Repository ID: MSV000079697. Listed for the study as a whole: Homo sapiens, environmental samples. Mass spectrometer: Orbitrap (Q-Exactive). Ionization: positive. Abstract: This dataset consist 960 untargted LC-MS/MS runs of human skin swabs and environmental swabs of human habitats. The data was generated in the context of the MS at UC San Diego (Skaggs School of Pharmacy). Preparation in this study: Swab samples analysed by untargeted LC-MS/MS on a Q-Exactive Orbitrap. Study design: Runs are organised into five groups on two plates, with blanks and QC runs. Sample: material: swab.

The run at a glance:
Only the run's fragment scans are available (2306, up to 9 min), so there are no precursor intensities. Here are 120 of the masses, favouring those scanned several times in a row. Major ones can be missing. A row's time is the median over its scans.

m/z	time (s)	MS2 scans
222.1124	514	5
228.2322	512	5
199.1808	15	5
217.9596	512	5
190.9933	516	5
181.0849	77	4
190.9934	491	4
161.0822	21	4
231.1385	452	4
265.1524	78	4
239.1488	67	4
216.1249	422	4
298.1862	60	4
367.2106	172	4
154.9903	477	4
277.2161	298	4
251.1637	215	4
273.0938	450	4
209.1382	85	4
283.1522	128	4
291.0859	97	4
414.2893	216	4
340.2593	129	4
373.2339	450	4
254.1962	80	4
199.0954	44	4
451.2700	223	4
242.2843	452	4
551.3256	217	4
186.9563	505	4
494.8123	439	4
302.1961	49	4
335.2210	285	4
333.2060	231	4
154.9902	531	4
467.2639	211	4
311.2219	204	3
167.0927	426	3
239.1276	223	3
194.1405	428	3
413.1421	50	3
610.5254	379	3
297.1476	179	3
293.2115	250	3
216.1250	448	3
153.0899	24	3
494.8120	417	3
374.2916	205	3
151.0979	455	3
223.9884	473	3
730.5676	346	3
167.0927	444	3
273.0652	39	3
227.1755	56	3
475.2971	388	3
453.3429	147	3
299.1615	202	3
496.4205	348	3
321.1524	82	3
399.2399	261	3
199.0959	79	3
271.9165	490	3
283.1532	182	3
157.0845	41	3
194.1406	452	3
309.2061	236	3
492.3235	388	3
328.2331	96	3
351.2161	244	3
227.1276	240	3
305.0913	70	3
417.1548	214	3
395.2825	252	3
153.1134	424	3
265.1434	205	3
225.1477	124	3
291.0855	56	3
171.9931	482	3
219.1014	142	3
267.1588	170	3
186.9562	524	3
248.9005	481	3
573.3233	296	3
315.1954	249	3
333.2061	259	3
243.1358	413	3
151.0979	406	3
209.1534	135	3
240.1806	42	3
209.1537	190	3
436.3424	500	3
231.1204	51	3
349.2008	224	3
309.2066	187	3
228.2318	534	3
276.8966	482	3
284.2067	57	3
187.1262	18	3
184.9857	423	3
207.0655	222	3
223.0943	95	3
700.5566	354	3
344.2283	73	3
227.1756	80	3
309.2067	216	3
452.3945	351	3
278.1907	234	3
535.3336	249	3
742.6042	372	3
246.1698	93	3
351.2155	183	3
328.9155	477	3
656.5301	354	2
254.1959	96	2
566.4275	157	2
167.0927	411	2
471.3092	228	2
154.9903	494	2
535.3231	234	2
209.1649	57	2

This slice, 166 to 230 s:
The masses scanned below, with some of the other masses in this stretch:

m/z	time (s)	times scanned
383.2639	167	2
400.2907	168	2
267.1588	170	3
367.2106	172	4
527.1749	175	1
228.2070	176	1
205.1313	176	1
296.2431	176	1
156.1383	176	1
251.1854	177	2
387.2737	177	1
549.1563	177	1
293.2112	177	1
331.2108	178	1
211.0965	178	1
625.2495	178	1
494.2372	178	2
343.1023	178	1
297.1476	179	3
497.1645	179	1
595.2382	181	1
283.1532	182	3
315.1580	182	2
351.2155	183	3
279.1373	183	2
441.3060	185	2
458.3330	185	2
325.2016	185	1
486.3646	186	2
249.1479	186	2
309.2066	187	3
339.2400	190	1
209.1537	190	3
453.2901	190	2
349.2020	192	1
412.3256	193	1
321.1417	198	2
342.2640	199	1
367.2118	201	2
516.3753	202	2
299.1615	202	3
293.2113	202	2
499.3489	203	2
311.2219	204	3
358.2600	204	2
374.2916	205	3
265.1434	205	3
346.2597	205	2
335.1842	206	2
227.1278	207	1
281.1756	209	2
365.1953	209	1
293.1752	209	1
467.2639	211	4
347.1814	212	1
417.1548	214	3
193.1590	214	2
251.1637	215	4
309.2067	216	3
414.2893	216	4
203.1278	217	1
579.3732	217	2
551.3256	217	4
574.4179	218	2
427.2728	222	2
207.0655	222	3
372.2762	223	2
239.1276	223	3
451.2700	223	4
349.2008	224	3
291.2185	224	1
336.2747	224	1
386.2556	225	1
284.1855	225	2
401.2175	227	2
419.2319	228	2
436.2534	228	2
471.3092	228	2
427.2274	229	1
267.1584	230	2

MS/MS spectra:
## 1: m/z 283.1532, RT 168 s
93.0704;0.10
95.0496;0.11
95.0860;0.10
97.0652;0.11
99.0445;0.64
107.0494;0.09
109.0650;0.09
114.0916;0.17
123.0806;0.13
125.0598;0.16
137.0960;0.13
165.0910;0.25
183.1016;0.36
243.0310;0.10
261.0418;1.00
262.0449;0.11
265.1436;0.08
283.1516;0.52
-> Precursor loses C6H10O4 to 137.0960. Low-mass fragments fit 114.0916 C6H12NO+, 109.0650 C7H9O+, 107.0494 C7H7O+, 99.0445 C5H7O2+, 97.0652 C6H9O+, 95.0860 C7H11+, 95.0496 C6H7O+, 93.0704 C7H9+.

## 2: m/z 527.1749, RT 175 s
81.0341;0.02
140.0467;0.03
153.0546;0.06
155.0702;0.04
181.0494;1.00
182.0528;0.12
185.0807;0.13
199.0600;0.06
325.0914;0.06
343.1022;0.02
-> [M+H]+ of C24H30O13; a weak lead is COc1cc(C(=O)OCC2OC(Oc3cc(OC)c(OC)c(OC)c3)C(O)C(O)C2O)cc(OC)c1O or something close to it. (p = 0.53). Class: Tannins.
Peak formulas, by exact mass: 153.0546 C8H9O3+; 155.0702 C8H11O3+; 181.0494 C9H9O4+; 185.0807 C9H13O4+; 199.0600 C9H11O5+; 325.0914 C15H17O8+
Structure candidates for C24H30O13 [M+H]+, most likely first: COc1cc(C(=O)OCC2OC(Oc3cc(OC)c(OC)c(OC)c3)C(O)C(O)C2O)cc(OC)c1O (0.12); COc1cc(OC)c(OC2OC(COC(=O)c3cc(OC)c(O)c(OC)c3)C(O)C(O)C2O)c(OC)c1 (in silico) (0.04); not listed (0.84)

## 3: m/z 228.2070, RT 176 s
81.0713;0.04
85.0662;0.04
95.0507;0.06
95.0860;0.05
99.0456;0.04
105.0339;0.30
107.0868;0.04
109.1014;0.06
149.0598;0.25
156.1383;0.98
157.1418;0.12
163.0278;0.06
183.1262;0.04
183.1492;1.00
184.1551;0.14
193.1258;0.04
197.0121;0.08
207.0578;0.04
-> Tentative composition C12H26N3O+. A better scan would help confirm this. (p = 0.84).
Peak formulas, by exact mass: 95.0860 C7H11+ (C5H15N3O lost); 105.0339 C7H5O+; 109.1014 C8H13+ (C4H13N3O lost); 156.1383 C9H18NO+ (C3H8N2 lost); 183.1492 C10H19N2O+ (C2H7N lost)

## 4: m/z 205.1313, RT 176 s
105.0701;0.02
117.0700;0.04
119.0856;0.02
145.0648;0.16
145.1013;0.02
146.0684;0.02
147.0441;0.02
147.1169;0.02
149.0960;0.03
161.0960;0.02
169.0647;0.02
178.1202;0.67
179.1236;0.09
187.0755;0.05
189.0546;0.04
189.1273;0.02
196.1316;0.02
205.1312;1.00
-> Tentative composition C10H18N2NaO+. (p = 0.85).
Peak formulas, by exact mass: 117.0700 C9H9+; 149.0960 C10H13O+; 178.1202 C9H17NNaO+ (HCN lost); 205.1312 C10H18N2NaO+ (precursor)

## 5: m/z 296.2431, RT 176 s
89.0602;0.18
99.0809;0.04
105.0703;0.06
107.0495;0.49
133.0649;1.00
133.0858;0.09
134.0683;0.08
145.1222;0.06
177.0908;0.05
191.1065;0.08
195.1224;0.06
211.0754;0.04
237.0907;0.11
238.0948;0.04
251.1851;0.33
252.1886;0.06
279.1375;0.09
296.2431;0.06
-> Precursor loses C2H7N to 251.1851. Low-mass fragments fit 89.0602 C4H9O2+. Often a marker: 89.0602 (polyethylene glycol unit); isomers are possible.

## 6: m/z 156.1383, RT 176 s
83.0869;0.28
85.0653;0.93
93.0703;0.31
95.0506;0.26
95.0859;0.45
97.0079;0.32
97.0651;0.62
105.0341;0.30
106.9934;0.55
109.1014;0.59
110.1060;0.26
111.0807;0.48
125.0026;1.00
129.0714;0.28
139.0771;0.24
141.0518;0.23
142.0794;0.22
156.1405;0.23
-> Composition C9H18NO+; not identified further.

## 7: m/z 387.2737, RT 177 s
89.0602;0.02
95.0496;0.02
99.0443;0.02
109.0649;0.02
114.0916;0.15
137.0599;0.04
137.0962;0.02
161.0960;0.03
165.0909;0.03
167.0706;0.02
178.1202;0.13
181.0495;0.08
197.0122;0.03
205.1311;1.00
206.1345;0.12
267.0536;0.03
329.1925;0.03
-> Composition C20H36N4NaO2+; not identified further. A better scan would help confirm this. (p = 0.93).
Peak formulas, by exact mass: 114.0916 C6H12NO+; 178.1202 C9H17NNaO+; 205.1311 C10H18N2NaO+ (C10H18N2O lost)

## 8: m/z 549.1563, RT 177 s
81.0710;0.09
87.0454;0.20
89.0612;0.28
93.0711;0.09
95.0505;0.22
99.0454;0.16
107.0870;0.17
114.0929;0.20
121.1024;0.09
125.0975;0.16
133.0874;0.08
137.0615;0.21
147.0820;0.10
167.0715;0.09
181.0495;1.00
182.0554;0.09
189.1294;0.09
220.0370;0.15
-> Elutes with scan 2, and the two masses fit one molecule, C24H30O13, as [M+H]+ there and [M+Na]+ here. So this ion is probably C24H30NaO13+.

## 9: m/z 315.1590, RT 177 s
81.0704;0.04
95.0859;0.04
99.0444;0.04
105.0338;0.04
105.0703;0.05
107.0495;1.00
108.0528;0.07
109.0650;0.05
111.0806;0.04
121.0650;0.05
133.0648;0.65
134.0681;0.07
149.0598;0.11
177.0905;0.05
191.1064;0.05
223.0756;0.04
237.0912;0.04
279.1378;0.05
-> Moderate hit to Platyphyllonol, c1(O)ccc(CCC(O)CC(=O)CCc2ccc(O)cc2)cc1; C19H22O4 as [M+H]+. The formula is firmer than the structure. Class: Diarylheptanoids.
Peak formulas, by exact mass: 105.0703 C8H9+; 107.0495 C7H7O+; 121.0650 C8H9O+ (C11H14O3 lost); 133.0648 C9H9O+ (C10H14O3 lost)

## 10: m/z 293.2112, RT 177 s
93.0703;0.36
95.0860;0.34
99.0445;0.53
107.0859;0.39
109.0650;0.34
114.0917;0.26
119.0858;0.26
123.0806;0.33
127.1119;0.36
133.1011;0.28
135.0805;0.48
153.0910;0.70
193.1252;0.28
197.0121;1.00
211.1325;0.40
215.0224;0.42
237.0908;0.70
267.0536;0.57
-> Likely formula C18H28O3 ([M+H]+, ion C18H29O3+). (p = 0.92).
Peak formulas, by exact mass: 93.0703 C7H9+; 95.0860 C7H11+ (C11H18O3 lost); 99.0445 C5H7O2+ (C13H22O lost); 107.0859 C8H11+ (C10H18O3 lost); 109.0650 C7H9O+ (C11H20O2 lost); 119.0858 C9H11+ (C9H18O3 lost); 123.0806 C8H11O+ (C10H18O2 lost); 127.1119 C8H15O+ (C10H14O2 lost); 135.0805 C9H11O+ (C9H18O2 lost); 153.0910 C9H13O2+ (C9H16O lost); 211.1325 C12H19O3+ (C6H10 lost)

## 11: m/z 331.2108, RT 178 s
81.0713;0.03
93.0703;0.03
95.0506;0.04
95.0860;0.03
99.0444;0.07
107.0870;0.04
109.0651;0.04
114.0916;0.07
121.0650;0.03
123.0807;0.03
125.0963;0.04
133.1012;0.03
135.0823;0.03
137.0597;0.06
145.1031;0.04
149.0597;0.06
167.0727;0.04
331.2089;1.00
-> Tentative composition C13H27N6O4+. This spectrum alone may not be enough to confirm it. (p = 0.53).
Peak formulas, by exact mass: 93.0703 C7H9+; 95.0860 C7H11+; 99.0444 C5H7O2+; 109.0651 C7H9O+; 114.0916 C6H12NO+; 121.0650 C8H9O+; 123.0807 C8H11O+; 125.0963 C8H13O+; 137.0597 C8H9O2+ (C5H18N6O2 lost); 149.0597 C9H9O2+; 331.2089 C13H27N6O4+ (precursor)

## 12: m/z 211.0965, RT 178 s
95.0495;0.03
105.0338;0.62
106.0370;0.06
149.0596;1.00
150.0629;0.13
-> [M+H]+ of C11H14O4, probably 2-(2-Hydroxyethoxy)ethyl benzoate, O=C(OCCOCCO)c1ccccc1. (p = 0.76).
Peak formulas, by exact mass: 105.0338 C7H5O+ benzoyl; 149.0596 C9H9O2+ (*CCOC(=O)c1ccccc1)
Structure candidates for C11H14O4 [M+H]+, most likely first: 2-(2-Hydroxyethoxy)ethyl benzoate, O=C(OCCOCCO)c1ccccc1 (0.76); not listed (0.24)

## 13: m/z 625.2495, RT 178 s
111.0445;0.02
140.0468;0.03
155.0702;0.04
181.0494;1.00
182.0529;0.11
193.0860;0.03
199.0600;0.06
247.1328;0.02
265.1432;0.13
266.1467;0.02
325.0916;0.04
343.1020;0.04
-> [M+H]+ of C30H40O14; a weak lead is COc1cc(C(=O)OCC2OC(OC3CC4(C)COC(C)(C3)C4(O)C=CC(C)=CC(=O)O)C(O)C(O)C2O)cc(OC)c1O or something close to it. (p = 0.64).
Peak formulas, by exact mass: 155.0702 C8H11O3+; 181.0494 C9H9O4+; 199.0600 C9H11O5+; 265.1432 C15H21O4+; 343.1020 C15H19O9+

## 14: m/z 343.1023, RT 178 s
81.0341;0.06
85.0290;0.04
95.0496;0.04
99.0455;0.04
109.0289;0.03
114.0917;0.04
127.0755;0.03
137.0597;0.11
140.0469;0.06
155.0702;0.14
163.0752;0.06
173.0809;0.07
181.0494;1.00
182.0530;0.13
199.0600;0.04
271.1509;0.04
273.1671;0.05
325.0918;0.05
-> [M+H-H2O]+ of C15H20O10; a weak lead is COc1cc(C(=O)OCC2OC(O)C(O)C(O)C2O)cc(OC)c1O or something close to it. (p = 0.56).
Peak formulas, by exact mass: 81.0341 C5H5O+; 85.0290 C4H5O2+; 137.0597 C8H9O2+; 155.0702 C8H11O3+ (C7H8O6 lost); 163.0752 C10H11O2+ (C5H8O7 lost); 173.0809 C8H13O4+ (C7H6O5 lost); 181.0494 C9H9O4+ (C6H10O5 lost); 199.0600 C9H11O5+ (C6H8O4 lost); 325.0918 C15H17O8+ (H2O lost)

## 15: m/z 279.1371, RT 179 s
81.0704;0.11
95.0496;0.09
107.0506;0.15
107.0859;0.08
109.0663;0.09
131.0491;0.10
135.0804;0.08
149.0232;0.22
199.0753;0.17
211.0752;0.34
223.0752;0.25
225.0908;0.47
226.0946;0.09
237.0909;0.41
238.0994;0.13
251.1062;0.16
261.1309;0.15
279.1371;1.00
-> Comes out with scan 9, and the two masses fit one molecule, C19H22O4, as [M+H]+ there and [M+H-2H2O]+ here. So this ion is probably C19H19O2+.
Peak formulas, by exact mass: 81.0704 C6H9+ (C13H10O2 lost); 95.0496 C6H7O+ (C13H12O lost); 107.0859 C8H11+ (C11H8O2 lost); 131.0491 C9H7O+ (C10H12O lost); 135.0804 C9H11O+ (C10H8O lost); 199.0753 C13H11O2+ (C6H8 lost); 211.0752 C14H11O2+ (C5H8 lost); 223.0752 C15H11O2+ (C4H8 lost); 225.0908 C15H13O2+ (C4H6 lost); 237.0909 C16H13O2+ (C3H6 lost); 238.0994 C16H14O2+•; 251.1062 C17H15O2+ (C2H4 lost); 279.1371 C19H19O2+ (precursor)
Structure candidates for C19H18O2 [M+H]+, most likely first: Oc1ccc2cc1-c1cc(ccc1O)CCC=CC=CC2 (0.21); Oc1ccc2cc1Oc1ccc(cc1)CCC=CC=CC2 (0.08); not listed (0.71)

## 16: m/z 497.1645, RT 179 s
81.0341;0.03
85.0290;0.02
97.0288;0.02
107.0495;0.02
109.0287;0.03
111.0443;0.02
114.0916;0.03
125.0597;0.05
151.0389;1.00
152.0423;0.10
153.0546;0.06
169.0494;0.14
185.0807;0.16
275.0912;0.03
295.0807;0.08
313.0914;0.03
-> [M+H]+ of C23H28O12; a weak lead is COc1cc(C(=O)OCC2OC(Oc3cc(OC)c(OC)c(OC)c3)C(O)C(O)C2O)ccc1O or something close to it. (p = 0.53).
Peak formulas, by exact mass: 125.0597 C7H9O2+; 151.0389 C8H7O3+; 153.0546 C8H9O3+; 169.0494 C8H9O4+; 185.0807 C9H13O4+; 295.0807 C14H15O7+

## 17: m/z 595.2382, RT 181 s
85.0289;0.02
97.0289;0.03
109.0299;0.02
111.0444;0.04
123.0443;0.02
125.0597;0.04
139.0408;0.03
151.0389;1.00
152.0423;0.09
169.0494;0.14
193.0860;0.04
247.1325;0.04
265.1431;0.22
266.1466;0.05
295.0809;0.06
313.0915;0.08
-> Tentative composition C29H39O13+. (p = 0.81).
Peak formulas, by exact mass: 111.0444 C6H7O2+; 151.0389 C8H7O3+; 169.0494 C8H9O4+; 193.0860 C11H13O3+; 247.1325 C15H19O3+; 265.1431 C15H21O4+; 295.0809 C14H15O7+; 313.0915 C14H17O8+

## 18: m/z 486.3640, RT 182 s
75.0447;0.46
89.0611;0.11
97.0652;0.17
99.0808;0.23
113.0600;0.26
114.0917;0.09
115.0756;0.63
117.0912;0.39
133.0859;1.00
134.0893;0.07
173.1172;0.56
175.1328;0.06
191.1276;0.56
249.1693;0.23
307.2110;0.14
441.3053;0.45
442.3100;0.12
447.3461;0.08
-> Tentative composition C23H52NO9+. (p = 0.65).
Peak formulas, by exact mass: 75.0447 C3H7O2+; 97.0652 C6H9O+; 99.0808 C6H11O+; 113.0600 C6H9O2+; 115.0756 C6H11O2+; 117.0912 C6H13O2+; 173.1172 C9H17O3+; 175.1328 C9H19O3+; 191.1276 C9H19O4+; 249.1693 C12H25O5+; 441.3053 C21H45O9+ (C2H7N lost)

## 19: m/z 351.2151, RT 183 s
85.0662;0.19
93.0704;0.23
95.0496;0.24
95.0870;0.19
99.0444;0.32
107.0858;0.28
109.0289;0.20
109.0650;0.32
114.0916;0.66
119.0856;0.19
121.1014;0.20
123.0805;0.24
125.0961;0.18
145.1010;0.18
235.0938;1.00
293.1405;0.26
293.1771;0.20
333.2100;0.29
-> Low-mass fragments fit 145.1010 C11H13+, 121.1014 C9H13+, 119.0856 C9H11+, 114.0916 C6H12NO+, 109.0650 C7H9O+, 109.0289 C6H5O2+, 107.0858 C8H11+, 99.0444 C5H7O2+, 95.0496 C6H7O+, 93.0704 C7H9+.

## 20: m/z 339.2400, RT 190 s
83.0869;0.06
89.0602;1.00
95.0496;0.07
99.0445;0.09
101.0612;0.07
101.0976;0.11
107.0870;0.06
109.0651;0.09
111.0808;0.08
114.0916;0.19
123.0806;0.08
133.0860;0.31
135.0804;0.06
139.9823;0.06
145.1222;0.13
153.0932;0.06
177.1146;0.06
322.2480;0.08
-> Low-mass fragments fit 114.0916 C6H12NO+, 111.0808 C7H11O+, 109.0651 C7H9O+, 99.0445 C5H7O2+, 95.0496 C6H7O+, 89.0602 C4H9O2+. Often a marker: 89.0602 (polyethylene glycol unit); isomers are possible.

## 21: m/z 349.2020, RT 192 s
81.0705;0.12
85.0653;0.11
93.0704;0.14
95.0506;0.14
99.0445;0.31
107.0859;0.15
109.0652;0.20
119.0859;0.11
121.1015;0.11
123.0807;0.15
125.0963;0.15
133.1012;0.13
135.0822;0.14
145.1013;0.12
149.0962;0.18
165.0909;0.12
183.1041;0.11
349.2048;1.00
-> Low-mass fragments fit 145.1013 C11H13+, 123.0807 C8H11O+, 121.1015 C9H13+, 119.0859 C9H11+, 109.0652 C7H9O+, 107.0859 C8H11+, 99.0445 C5H7O2+, 93.0704 C7H9+, 85.0653 C5H9O+, 81.0705 C6H9+.

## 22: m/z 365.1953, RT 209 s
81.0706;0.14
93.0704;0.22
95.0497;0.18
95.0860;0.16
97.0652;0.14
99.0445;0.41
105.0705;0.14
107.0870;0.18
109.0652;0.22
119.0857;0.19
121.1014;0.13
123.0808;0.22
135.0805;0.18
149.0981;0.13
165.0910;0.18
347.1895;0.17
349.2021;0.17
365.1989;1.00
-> Low-mass fragments fit 123.0808 C8H11O+, 121.1014 C9H13+, 119.0857 C9H11+, 109.0652 C7H9O+, 105.0705 C8H9+, 99.0445 C5H7O2+, 97.0652 C6H9O+, 95.0860 C7H11+, 95.0497 C6H7O+, 93.0704 C7H9+, 81.0706 C6H9+.

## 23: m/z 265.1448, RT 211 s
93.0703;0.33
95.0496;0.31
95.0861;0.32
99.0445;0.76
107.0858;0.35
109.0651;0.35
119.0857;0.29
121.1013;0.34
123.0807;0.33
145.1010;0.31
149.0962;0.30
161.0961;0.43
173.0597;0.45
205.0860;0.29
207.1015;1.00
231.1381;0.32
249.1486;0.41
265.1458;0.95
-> Low-mass fragments fit 145.1010 C11H13+, 123.0807 C8H11O+, 121.1013 C9H13+, 119.0857 C9H11+, 109.0651 C7H9O+, 107.0858 C8H11+, 99.0445 C5H7O2+, 95.0861 C7H11+, 95.0496 C6H7O+, 93.0703 C7H9+. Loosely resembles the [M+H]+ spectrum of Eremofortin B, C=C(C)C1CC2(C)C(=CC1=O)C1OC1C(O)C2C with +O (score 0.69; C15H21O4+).

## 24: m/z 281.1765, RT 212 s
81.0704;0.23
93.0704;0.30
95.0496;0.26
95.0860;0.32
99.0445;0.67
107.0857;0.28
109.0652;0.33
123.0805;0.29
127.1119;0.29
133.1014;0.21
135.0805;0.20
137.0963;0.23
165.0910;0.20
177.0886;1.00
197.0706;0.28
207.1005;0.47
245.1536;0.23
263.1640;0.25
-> Low-mass fragments fit 109.0652 C7H9O+, 107.0857 C8H11+, 99.0445 C5H7O2+, 95.0860 C7H11+, 95.0496 C6H7O+, 93.0704 C7H9+, 81.0704 C6H9+.

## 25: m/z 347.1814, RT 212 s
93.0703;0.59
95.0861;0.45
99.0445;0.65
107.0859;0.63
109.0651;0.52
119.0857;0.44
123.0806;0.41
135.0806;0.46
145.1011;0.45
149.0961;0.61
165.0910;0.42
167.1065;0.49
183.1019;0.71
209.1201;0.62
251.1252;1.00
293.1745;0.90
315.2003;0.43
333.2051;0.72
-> Tentative composition C18H28NaO5+. Another ion of the same compound would help confirm this. (p = 0.86).
Peak formulas, by exact mass: 93.0703 C7H9+; 95.0861 C7H11+; 99.0445 C5H7O2+; 107.0859 C8H11+; 109.0651 C7H9O+; 119.0857 C9H11+; 123.0806 C8H11O+; 135.0806 C9H11O+; 145.1011 C11H13+; 149.0961 C10H13O+ (C8H15NaO4 lost); 165.0910 C10H13O2+ (C8H15NaO3 lost); 167.1065 C10H15O2+ (C8H13NaO3 lost); 183.1019 C10H15O3+ (C8H13NaO2 lost); 251.1252 C12H20NaO4+ (C6H8O lost); 293.1745 C17H25O4+ (CH3NaO lost)

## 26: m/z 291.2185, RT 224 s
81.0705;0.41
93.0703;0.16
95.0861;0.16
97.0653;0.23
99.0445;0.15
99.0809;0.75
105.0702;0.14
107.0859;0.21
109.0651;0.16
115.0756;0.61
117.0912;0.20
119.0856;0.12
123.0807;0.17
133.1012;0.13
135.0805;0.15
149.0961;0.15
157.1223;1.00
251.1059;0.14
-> Low-mass fragments fit 117.0912 C6H13O2+, 115.0756 C6H11O2+, 99.0809 C6H11O+, 81.0705 C6H9+.

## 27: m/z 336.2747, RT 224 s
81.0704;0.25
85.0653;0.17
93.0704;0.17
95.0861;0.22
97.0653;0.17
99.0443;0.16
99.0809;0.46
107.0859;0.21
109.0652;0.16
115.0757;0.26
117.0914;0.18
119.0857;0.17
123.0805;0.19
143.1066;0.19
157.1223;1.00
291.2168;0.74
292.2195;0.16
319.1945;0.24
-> Precursor loses C2H7N to 291.2168. Ranked ion formulas (unconfirmed): C17H38NO5+, score 0.58. Under C17H38NO5+: peaks explained: 291.2168 C15H31O5+, 157.1223 C9H17O2+, 143.1066 C8H15O2+, 123.0805 C8H11O+, 119.0857 C9H11+, 117.0914 C6H13O2+, 115.0757 C6H11O2+, 109.0652 C7H9O+, 107.0859 C8H11+, 99.0809 C6H11O+, 99.0443 C5H7O2+, 97.0653 C6H9O+, 95.0861 C7H11+, 93.0704 C7H9+, 85.0653 C5H9O+, 81.0704 C6H9+.

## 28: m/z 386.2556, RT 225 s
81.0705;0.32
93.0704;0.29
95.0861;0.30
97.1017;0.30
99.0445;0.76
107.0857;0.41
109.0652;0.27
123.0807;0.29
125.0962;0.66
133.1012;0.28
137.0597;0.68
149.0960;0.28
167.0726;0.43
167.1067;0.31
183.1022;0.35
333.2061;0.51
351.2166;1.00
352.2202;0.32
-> Tentative composition C20H36NO6+. A better scan would help confirm this. (p = 0.75).
Peak formulas, by exact mass: 81.0705 C6H9+; 93.0704 C7H9+; 95.0861 C7H11+; 97.1017 C7H13+; 99.0445 C5H7O2+; 107.0857 C8H11+; 109.0652 C7H9O+; 123.0807 C8H11O+; 125.0962 C8H13O+; 137.0597 C8H9O2+; 149.0960 C10H13O+; 167.0726 C12H9N+•; 167.1067 C10H15O2+; 183.1022 C10H15O3+; 333.2061 C20H29O4+ (2 H2O + NH3 lost); 351.2166 C20H31O5+ (H2O + NH3 lost)

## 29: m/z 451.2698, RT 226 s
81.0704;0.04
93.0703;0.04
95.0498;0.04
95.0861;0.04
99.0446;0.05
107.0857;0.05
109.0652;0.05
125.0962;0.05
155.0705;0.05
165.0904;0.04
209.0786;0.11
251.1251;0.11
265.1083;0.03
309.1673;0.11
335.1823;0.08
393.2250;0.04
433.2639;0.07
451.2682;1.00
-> Low-mass fragments fit 155.0705 C8H11O3+, 109.0652 C7H9O+, 107.0857 C8H11+, 99.0446 C5H7O2+, 95.0861 C7H11+, 95.0498 C6H7O+, 93.0703 C7H9+, 81.0704 C6H9+.

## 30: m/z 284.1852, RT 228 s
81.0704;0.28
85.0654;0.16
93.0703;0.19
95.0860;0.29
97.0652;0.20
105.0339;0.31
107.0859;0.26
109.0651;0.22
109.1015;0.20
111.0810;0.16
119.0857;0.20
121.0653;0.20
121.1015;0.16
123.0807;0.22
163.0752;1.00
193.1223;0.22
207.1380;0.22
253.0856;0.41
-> Likely formula C15H22O4 ([M+NH4]+, ion C15H26NO4+). (p = 0.80).
Peak formulas, by exact mass: 81.0704 C6H9+; 85.0654 C5H9O+ (C10H17NO3 lost); 93.0703 C7H9+ (C8H17NO4 lost); 95.0860 C7H11+ (C8H15NO4 lost); 97.0652 C6H9O+ (C9H17NO3 lost); 105.0339 C7H5O+; 107.0859 C8H11+ (C7H15NO4 lost); 109.0651 C7H9O+ (C8H17NO3 lost); 109.1015 C8H13+ (C7H13NO4 lost); 111.0810 C7H11O+ (C8H15NO3 lost); 119.0857 C9H11+ (C6H15NO4 lost); 121.0653 C8H9O+ (C7H17NO3 lost); 121.1015 C9H13+ (C6H13NO4 lost); 123.0807 C8H11O+ (C7H15NO3 lost); 193.1223 C12H17O2+ (C3H9NO2 lost); 207.1380 C13H19O2+ (C2H7NO2 lost)

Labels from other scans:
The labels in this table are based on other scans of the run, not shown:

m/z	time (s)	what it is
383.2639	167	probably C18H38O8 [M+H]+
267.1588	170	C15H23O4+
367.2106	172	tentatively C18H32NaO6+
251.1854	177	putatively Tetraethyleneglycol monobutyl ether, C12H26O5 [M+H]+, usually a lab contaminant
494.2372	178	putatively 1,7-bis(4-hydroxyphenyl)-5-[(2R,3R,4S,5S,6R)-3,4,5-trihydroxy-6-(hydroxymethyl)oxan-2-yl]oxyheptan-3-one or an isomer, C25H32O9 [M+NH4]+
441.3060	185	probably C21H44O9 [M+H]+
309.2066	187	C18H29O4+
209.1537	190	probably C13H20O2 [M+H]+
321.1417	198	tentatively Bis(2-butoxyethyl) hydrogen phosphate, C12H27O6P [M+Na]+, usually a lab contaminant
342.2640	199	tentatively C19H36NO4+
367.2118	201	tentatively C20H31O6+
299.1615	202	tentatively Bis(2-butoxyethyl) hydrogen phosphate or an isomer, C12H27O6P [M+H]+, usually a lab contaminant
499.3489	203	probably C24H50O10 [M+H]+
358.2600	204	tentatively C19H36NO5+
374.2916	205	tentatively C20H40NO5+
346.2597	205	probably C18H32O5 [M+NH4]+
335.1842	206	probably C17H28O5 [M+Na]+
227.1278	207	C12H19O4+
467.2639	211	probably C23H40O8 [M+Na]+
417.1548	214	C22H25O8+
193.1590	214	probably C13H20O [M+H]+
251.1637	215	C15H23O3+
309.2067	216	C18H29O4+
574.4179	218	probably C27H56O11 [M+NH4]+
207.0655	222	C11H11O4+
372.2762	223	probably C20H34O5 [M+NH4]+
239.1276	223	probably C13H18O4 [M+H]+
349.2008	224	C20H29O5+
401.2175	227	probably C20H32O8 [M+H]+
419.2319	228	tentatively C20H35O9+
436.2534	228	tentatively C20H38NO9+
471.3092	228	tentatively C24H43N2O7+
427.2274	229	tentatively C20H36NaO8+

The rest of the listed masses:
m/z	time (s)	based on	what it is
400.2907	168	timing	probably [M+NH4]+ of the molecule that gives 383.2639 (C18H38O8)
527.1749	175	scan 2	tentatively COc1cc(C(=O)OCC2OC(Oc3cc(OC)c(OC)c(OC)c3)C(O)C(O)C2O)cc(OC)c1O or an isomer, C24H30O13 [M+H]+
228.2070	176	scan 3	tentatively C12H26N3O+
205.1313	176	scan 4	tentatively C10H18N2NaO+
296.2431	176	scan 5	unassigned
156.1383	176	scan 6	probably C9H18NO+
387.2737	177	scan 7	probably C20H36N4NaO2+
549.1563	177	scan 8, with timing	probably [M+Na]+ of the molecule that gives 527.1749 (C24H30O13)
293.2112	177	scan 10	probably C18H28O3 [M+H]+
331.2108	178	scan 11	tentatively C13H27N6O4+
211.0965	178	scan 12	likely 2-(2-Hydroxyethoxy)ethyl benzoate, C11H14O4 [M+H]+, usually a lab contaminant
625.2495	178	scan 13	tentatively COc1cc(C(=O)OCC2OC(OC3CC4(C)COC(C)(C3)C4(O)C=CC(C)=CC(=O)O)C(O)C(O)C2O)cc(OC)c1O or an isomer, C30H40O14 [M+H]+
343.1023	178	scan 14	tentatively COc1cc(C(=O)OCC2OC(O)C(O)C(O)C2O)cc(OC)c1O or an isomer, C15H20O10 [M+H-H2O]+
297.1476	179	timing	probably [M+H-H2O]+ of the molecule that gives 315.1580 (tentatively Platyphyllonol or an isomer)
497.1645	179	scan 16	tentatively COc1cc(C(=O)OCC2OC(Oc3cc(OC)c(OC)c(OC)c3)C(O)C(O)C2O)ccc1O or an isomer, C23H28O12 [M+H]+
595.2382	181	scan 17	tentatively C29H39O13+
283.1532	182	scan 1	unassigned
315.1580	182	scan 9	tentatively Platyphyllonol or an isomer, C19H22O4 [M+H]+
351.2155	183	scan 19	unassigned
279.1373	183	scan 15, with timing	probably [M+H-2H2O]+ of the molecule that gives 315.1580 (tentatively Platyphyllonol or an isomer)
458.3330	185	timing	probably [M+NH4]+ of the molecule that gives 441.3060 (C21H44O9)
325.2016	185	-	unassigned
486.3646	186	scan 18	tentatively C23H52NO9+
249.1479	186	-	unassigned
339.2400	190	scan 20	unassigned
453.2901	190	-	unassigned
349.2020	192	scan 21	unassigned
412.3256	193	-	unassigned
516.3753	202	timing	probably [M+NH4]+ of the molecule that gives 499.3489 (C24H50O10)
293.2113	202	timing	probably [M+H-2H2O]+ of the molecule that gives 346.2597 (C18H32O5)
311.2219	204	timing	probably [M+H-H2O]+ of the molecule that gives 346.2597 (C18H32O5)
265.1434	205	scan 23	unassigned
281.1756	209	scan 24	unassigned
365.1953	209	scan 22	unassigned
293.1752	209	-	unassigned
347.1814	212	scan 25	tentatively C18H28NaO5+
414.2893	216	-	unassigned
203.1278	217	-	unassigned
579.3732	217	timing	probably [M+Na]+ of the molecule that gives 574.4179 (C27H56O11)
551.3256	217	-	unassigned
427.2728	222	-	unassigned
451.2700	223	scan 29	unassigned
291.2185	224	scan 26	unassigned
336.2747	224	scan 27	unassigned
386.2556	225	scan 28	tentatively C20H36NO6+
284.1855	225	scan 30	probably C15H22O4 [M+NH4]+
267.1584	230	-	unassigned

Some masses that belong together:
- At 167 s, 2 masses probably come from one molecule, C18H38O8: 383.2639 [M+H]+ and 400.2907 [M+NH4]+.
- At 175 s, 2 masses probably come from one molecule, tentatively COc1cc(C(=O)OCC2OC(Oc3cc(OC)c(OC)c(OC)c3)C(O)C(O)C2O)cc(OC)c1O or an isomer (C24H30O13): 527.1749 [M+H]+ and 549.1563 [M+Na]+.
- At 182 s, 3 masses probably come from one molecule, tentatively Platyphyllonol or an isomer (C19H22O4): 315.1580 [M+H]+, 297.1476 [M+H-H2O]+ and 279.1373 [M+H-2H2O]+.
- At 185 s, 2 masses probably come from one molecule, C21H44O9: 441.3060 [M+H]+ and 458.3330 [M+NH4]+.
- At 203 s, 2 masses probably come from one molecule, C24H50O10: 499.3489 [M+H]+ and 516.3753 [M+NH4]+.
- At 205 s, 3 masses probably come from one molecule, C18H32O5: 346.2597 [M+NH4]+, 311.2219 [M+H-H2O]+ and 293.2113 [M+H-2H2O]+.
- At 218 s, 2 masses probably come from one molecule, C27H56O11: 574.4179 [M+NH4]+ and 579.3732 [M+Na]+.